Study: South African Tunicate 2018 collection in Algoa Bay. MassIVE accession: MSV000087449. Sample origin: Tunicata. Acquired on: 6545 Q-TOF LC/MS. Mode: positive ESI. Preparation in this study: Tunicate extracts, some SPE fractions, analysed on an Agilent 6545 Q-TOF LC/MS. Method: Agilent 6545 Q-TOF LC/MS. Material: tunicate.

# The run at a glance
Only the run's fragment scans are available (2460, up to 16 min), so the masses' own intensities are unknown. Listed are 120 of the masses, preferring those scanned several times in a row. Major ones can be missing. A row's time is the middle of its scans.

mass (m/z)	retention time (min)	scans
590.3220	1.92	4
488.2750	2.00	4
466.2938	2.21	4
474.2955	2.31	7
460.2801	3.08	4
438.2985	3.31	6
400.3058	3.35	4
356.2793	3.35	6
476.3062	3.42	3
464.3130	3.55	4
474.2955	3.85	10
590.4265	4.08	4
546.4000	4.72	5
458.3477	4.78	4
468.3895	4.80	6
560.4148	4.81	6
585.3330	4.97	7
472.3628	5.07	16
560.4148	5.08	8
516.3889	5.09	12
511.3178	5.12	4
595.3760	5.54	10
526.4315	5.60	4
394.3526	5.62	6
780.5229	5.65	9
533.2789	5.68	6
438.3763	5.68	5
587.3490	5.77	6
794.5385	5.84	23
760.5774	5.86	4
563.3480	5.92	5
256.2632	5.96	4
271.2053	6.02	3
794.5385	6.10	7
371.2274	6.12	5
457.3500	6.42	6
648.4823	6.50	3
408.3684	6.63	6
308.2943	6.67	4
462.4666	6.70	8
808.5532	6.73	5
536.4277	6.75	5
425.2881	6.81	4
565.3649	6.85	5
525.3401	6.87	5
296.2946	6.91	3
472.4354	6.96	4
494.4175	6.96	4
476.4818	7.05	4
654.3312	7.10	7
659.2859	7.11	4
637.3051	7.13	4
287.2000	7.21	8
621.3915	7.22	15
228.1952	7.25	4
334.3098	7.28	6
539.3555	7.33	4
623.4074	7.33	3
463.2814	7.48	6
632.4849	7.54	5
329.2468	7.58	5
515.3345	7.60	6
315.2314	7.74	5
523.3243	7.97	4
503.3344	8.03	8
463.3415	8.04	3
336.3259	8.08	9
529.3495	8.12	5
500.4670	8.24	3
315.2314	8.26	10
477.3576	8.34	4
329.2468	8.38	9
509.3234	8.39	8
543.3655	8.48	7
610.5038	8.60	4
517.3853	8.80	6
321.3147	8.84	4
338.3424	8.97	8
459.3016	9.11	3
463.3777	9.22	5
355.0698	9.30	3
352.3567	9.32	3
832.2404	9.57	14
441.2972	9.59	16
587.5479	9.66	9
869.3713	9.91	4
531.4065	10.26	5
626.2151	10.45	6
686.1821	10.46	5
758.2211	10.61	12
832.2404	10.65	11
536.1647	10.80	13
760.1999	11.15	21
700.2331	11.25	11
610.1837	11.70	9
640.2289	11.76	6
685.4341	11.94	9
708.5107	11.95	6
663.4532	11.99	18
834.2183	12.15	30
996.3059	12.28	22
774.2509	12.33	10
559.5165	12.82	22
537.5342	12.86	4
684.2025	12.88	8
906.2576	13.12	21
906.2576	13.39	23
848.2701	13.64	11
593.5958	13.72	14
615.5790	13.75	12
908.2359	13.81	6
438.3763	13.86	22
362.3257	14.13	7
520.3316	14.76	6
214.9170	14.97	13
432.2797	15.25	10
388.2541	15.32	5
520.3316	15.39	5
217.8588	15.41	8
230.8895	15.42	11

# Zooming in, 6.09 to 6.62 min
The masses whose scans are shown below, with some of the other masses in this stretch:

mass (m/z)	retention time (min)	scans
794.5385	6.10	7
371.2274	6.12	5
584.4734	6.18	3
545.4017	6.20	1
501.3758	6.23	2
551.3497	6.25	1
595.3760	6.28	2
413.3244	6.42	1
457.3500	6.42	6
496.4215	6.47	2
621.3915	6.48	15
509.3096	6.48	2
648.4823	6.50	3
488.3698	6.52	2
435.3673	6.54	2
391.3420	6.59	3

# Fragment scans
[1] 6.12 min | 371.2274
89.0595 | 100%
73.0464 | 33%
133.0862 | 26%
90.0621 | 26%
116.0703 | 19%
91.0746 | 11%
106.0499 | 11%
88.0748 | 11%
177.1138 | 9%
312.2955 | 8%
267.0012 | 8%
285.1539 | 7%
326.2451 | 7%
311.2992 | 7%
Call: Peaks explained: 133.0862 C6H13O3+, 89.0595 C4H9O2+. Tentative composition C16H35O9+. May be an in-source fragment. Confidence 0.61.

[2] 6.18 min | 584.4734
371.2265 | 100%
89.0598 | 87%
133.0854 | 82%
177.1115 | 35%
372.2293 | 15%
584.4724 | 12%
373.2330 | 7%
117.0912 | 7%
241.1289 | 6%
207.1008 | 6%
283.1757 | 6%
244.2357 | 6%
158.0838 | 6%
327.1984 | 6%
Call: Tentatively CCCCCCCCCCCCCCOCCOCCOCCOCCOCCOCCOCCOCCO or a related isomer (C30H62O9, [M+NH4]+). Confidence 0.56. Class: Organooxygen compounds.

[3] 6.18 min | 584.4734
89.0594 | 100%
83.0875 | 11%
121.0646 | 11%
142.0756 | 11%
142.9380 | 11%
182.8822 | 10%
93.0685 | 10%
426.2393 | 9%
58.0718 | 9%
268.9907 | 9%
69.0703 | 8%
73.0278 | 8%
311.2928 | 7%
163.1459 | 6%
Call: Tentative composition C30H66NO9+. Confidence 0.63.
Structure candidates for C30H62O9 [M+NH4]+, most likely first:
0.38 CCCCCCCCCCCCCCOCCOCCOCCOCCOCCOCCOCCOCCO
0.05 CCCCCCCCCCCCOCCOCCOCCOCCOCCOCCOCCOCCOCC
0.03 CCCCCCCCOCCOCCOCCOCCOCCOCCOCCOCCOCCCCCC
0.54 none of these

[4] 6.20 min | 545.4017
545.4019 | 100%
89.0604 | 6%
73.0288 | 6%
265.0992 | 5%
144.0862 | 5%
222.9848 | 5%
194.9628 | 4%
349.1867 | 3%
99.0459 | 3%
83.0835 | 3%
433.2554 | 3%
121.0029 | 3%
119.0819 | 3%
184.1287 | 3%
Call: Fragments with one fitting formula: 89.0604 C4H9O2+, 73.0288 C3H5O2+. Often a marker: 89.0604 (polyethylene glycol unit); isomers are possible.

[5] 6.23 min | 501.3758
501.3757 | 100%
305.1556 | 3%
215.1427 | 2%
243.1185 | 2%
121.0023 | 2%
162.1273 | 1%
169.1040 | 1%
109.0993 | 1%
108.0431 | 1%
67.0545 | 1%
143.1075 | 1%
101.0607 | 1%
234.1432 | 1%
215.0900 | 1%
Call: Tentative composition C26H54NaO7+. Another ion of the same compound would help confirm this.

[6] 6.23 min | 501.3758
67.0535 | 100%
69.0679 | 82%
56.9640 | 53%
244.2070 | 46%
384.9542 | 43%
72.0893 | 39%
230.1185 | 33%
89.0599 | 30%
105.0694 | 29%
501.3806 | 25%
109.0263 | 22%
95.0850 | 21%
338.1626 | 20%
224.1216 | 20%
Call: Tentative composition C26H54NaO7+. Another ion of the same compound would help confirm this. Much of the strong signal is not assigned to this ion.

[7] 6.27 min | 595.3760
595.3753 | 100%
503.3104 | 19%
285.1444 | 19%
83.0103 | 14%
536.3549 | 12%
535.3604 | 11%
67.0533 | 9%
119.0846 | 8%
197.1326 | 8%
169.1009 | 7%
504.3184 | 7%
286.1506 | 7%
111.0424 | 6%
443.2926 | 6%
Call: Assigned product ions: 503.3104 C31H44NaO4+, 285.1444 C16H22NaO3+, 83.0103 C2H4NaO2+. Tentative composition C38H52NaO4+. Confidence 0.58.

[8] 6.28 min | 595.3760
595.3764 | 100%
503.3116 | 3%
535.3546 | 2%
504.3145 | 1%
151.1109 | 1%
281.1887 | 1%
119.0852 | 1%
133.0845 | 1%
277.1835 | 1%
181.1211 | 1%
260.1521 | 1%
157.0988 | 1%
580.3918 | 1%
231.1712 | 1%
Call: Mass differences fit C2H4O2 to 535.3546. Fragments with one fitting formula: 119.0852 C9H11+.

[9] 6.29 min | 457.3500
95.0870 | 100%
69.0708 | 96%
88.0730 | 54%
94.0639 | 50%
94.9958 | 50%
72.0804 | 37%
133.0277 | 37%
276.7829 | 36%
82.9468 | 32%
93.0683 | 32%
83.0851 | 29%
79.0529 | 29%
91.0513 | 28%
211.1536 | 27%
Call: Tentative composition C24H50NaO6+. Another ion of the same compound would help confirm this.

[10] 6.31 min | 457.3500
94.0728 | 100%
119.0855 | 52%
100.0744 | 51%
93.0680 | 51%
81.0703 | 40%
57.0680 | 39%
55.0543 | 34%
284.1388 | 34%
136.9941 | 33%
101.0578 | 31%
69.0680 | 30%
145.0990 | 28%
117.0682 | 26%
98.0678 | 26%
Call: Tentative composition C24H50NaO6+. Another ion of the same compound would help confirm this.

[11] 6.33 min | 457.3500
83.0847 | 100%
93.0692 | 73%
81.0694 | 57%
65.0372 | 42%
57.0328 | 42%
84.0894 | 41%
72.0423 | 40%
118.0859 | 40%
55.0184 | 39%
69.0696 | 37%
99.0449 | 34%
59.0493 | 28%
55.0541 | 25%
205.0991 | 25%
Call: Likely formula C24H50O6 ([M+Na]+, ion C24H50NaO6+). Another ion of the same compound would help confirm this. Confidence 0.78.

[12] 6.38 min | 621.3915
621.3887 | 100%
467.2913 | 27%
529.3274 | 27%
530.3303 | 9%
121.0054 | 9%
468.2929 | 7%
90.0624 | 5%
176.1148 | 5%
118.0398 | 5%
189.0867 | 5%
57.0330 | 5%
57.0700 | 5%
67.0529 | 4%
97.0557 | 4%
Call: Fragments with one fitting formula: 118.0398 C6H4N3+, 57.0700 C4H9+, 57.0330 C3H5O+.

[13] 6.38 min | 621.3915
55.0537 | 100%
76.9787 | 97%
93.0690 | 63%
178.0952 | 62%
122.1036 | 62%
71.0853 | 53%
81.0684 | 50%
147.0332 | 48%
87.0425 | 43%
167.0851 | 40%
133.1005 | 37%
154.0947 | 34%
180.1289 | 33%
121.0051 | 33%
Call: Tentative composition C33H59NaO7P+. Another ion of the same compound would help confirm this. Confidence 0.64.

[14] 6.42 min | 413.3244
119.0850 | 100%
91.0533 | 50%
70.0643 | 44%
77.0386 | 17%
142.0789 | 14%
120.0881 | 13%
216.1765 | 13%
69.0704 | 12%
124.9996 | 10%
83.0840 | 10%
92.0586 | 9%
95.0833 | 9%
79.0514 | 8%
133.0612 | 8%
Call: Fragments with one fitting formula: 119.0850 C9H11+, 91.0533 C7H7+, 77.0386 C6H5+, 70.0643 C4H8N+, 69.0704 C5H9+. Often a marker: 91.0533 (benzyl or tropylium), 70.0643 (proline immonium); isomers are possible.

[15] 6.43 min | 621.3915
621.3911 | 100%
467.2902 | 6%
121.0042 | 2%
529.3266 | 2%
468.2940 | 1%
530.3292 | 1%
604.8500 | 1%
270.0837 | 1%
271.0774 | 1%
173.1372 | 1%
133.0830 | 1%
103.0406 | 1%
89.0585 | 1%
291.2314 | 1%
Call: Tentative composition C33H59NaO7P+. Another ion of the same compound would help confirm this. Confidence 0.73.

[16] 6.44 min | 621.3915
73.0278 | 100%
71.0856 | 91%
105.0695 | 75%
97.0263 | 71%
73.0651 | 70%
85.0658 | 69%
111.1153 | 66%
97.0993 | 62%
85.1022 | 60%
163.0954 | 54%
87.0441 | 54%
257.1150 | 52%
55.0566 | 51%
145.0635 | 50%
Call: Fragments with one fitting formula: 105.0695 C8H9+, 87.0441 C4H7O2+, 73.0651 C4H9O+, 73.0278 C3H5O2+, 71.0856 C5H11+.

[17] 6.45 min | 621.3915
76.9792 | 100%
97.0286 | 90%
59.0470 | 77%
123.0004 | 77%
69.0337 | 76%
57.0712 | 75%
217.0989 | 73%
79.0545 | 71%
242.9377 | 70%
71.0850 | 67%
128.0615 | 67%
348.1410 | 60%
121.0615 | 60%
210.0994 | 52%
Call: Tentative composition C40H54NaO4+. Another ion of the same compound would help confirm this.

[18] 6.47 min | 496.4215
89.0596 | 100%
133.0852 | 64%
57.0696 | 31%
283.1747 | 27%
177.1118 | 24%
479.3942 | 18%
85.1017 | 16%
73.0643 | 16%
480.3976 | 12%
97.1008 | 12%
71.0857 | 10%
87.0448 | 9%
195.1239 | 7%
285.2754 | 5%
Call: Mass differences fit NH3 to 479.3942. Fragments: 479.3942 C26H55O7+, 283.1747 C12H27O7+, 97.1008 C7H13+, 85.1017 C6H13+, 73.0643 C4H9O+, 57.0696 C4H9+. Tentatively 3,6,9,12,15,18-Hexaoxadotriacontan-1-ol, CCCCCCCCCCCCCCOCCOCCOCCOCCOCCOCCO or a related isomer (C26H54O7, [M+NH4]+). Confidence 0.56. Class: Organooxygen compounds.

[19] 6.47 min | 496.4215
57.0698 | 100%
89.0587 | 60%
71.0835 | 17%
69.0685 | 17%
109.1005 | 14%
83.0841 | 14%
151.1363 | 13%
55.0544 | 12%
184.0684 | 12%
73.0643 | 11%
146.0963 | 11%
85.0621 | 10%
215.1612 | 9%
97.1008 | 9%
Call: Likely formula C26H54O7 ([M+NH4]+, ion C26H58NO7+). A better scan would help confirm this. Confidence 0.73.
Structure candidates for C26H54O7 [M+NH4]+, most likely first:
0.33 3,6,9,12,15,18-Hexaoxadotriacontan-1-ol, CCCCCCCCCCCCCCOCCOCCOCCOCCOCCOCCO
0.67 none of these

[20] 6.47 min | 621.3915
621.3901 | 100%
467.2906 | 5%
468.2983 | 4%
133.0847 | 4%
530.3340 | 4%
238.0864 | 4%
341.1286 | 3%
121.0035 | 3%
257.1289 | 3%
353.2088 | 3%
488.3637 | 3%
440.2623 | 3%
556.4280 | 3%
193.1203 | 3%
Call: Tentative composition C40H54NaO4+. Another ion of the same compound would help confirm this. Confidence 0.69.

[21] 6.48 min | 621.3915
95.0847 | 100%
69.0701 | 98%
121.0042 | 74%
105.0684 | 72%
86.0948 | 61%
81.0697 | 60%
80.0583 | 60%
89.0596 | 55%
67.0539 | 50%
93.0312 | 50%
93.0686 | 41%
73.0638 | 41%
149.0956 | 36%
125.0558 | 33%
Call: Fragments with one fitting formula: 95.0847 C7H11+, 89.0596 C4H9O2+, 81.0697 C6H9+, 69.0701 C5H9+, 67.0539 C5H7+. Often a marker: 89.0596 (polyethylene glycol unit); isomers are possible.

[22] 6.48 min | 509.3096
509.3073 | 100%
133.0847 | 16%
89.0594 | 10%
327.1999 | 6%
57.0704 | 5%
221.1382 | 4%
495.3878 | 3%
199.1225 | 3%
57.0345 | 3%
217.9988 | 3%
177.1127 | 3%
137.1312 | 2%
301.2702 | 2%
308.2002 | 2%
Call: Fragments with one fitting formula: 89.0594 C4H9O2+, 57.0704 C4H9+. Often a marker: 89.0594 (polyethylene glycol unit); isomers are possible.

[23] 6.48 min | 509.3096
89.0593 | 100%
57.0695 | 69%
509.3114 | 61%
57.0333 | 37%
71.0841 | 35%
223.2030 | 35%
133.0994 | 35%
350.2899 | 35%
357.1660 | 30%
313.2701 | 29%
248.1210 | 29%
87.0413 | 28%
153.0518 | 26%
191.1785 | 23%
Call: Peaks explained: 89.0593 C4H9O2+, 57.0695 C4H9+, 57.0333 C3H5O+. Tentative composition C26H46NaO8+. Confidence 0.58.

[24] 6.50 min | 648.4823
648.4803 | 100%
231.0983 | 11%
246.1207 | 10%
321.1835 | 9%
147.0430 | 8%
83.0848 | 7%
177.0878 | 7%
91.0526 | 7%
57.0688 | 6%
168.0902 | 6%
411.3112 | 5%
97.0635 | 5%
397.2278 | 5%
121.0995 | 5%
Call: Fragments with one fitting formula: 83.0848 C6H11+.

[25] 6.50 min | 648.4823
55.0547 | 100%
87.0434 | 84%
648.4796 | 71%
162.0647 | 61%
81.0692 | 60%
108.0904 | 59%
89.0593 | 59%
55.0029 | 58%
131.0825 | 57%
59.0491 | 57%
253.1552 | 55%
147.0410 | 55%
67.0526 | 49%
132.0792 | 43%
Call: Fragments with one fitting formula: 89.0593 C4H9O2+, 87.0434 C4H7O2+, 81.0692 C6H9+, 59.0491 C3H7O+, 55.0547 C4H7+. Often a marker: 89.0593 (polyethylene glycol unit); isomers are possible.

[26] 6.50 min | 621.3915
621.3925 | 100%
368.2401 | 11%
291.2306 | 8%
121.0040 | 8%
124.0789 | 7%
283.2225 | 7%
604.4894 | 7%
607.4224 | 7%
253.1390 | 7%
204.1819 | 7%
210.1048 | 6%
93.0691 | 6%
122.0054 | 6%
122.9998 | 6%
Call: Tentative composition C40H54NaO4+. Another ion of the same compound would help confirm this.

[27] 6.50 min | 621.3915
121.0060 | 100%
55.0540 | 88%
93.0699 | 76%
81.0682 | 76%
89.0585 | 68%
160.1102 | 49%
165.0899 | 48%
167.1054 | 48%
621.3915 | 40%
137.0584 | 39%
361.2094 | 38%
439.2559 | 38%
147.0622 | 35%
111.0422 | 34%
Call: Tentative composition C40H54NaO4+. Another ion of the same compound would help confirm this.

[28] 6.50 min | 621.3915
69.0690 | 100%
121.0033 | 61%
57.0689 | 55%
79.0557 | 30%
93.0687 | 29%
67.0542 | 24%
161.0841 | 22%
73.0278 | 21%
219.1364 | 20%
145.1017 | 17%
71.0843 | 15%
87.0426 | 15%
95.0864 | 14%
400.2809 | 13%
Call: Likely formula C40H54O4 ([M+Na]+, ion C40H54NaO4+). Confidence 0.75. Class: Prenol lipids. Another ion of the same compound would help confirm this.

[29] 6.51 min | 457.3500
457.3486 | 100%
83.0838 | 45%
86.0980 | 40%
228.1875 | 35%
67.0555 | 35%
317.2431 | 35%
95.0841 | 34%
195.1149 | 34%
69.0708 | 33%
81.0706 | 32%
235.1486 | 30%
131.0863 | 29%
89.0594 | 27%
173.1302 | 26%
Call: Fragments with one fitting formula: 131.0863 C10H11+, 89.0594 C4H9O2+, 81.0706 C6H9+. Often a marker: 89.0594 (polyethylene glycol unit); isomers are possible.

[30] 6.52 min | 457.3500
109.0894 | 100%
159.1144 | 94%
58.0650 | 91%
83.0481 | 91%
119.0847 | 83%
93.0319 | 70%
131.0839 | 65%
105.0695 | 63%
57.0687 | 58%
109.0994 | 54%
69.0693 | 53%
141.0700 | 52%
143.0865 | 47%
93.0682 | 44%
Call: Fragments with one fitting formula: 141.0700 C11H9+, 119.0847 C9H11+, 105.0695 C8H9+, 69.0693 C5H9+, 58.0650 C3H8N+.

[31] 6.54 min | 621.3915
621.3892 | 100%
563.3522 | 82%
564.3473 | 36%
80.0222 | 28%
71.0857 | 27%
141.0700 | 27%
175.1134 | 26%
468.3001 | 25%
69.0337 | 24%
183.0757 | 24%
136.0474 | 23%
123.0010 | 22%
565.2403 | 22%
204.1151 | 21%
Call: Tentative composition C40H54NaO4+. Another ion of the same compound would help confirm this.

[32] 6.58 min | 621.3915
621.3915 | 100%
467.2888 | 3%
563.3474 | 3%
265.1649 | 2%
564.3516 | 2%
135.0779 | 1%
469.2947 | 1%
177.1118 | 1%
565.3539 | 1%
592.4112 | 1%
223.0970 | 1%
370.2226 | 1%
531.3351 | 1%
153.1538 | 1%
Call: Tentative composition C40H54NaO4+. Another ion of the same compound would help confirm this.

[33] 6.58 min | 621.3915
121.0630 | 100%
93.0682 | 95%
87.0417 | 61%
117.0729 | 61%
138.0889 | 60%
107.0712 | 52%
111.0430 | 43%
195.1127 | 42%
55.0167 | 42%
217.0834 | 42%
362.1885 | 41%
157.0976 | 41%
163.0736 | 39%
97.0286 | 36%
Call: Tentative composition C40H54NaO4+. Another ion of the same compound would help confirm this.

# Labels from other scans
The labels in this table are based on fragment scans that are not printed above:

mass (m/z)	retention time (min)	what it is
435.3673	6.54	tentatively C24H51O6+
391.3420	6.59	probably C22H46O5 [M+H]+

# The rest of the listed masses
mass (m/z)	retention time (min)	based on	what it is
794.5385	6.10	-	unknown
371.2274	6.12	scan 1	tentatively C16H35O9+
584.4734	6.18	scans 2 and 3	tentatively CCCCCCCCCCCCCCOCCOCCOCCOCCOCCOCCOCCOCCO or an isomer, C30H62O9 [M+NH4]+, usually a lab contaminant
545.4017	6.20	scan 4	unknown
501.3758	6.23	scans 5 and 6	tentatively C26H54NaO7+
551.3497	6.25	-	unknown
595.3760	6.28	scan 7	tentatively C38H52NaO4+
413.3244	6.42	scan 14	unknown
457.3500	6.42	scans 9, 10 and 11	probably C24H50O6 [M+Na]+
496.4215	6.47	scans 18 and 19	tentatively 3,6,9,12,15,18-Hexaoxadotriacontan-1-ol or an isomer, C26H54O7 [M+NH4]+, usually a lab contaminant
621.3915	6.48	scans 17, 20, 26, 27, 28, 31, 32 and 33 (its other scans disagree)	probably C40H54O4 [M+Na]+
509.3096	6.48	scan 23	tentatively C26H46NaO8+
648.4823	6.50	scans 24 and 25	unknown
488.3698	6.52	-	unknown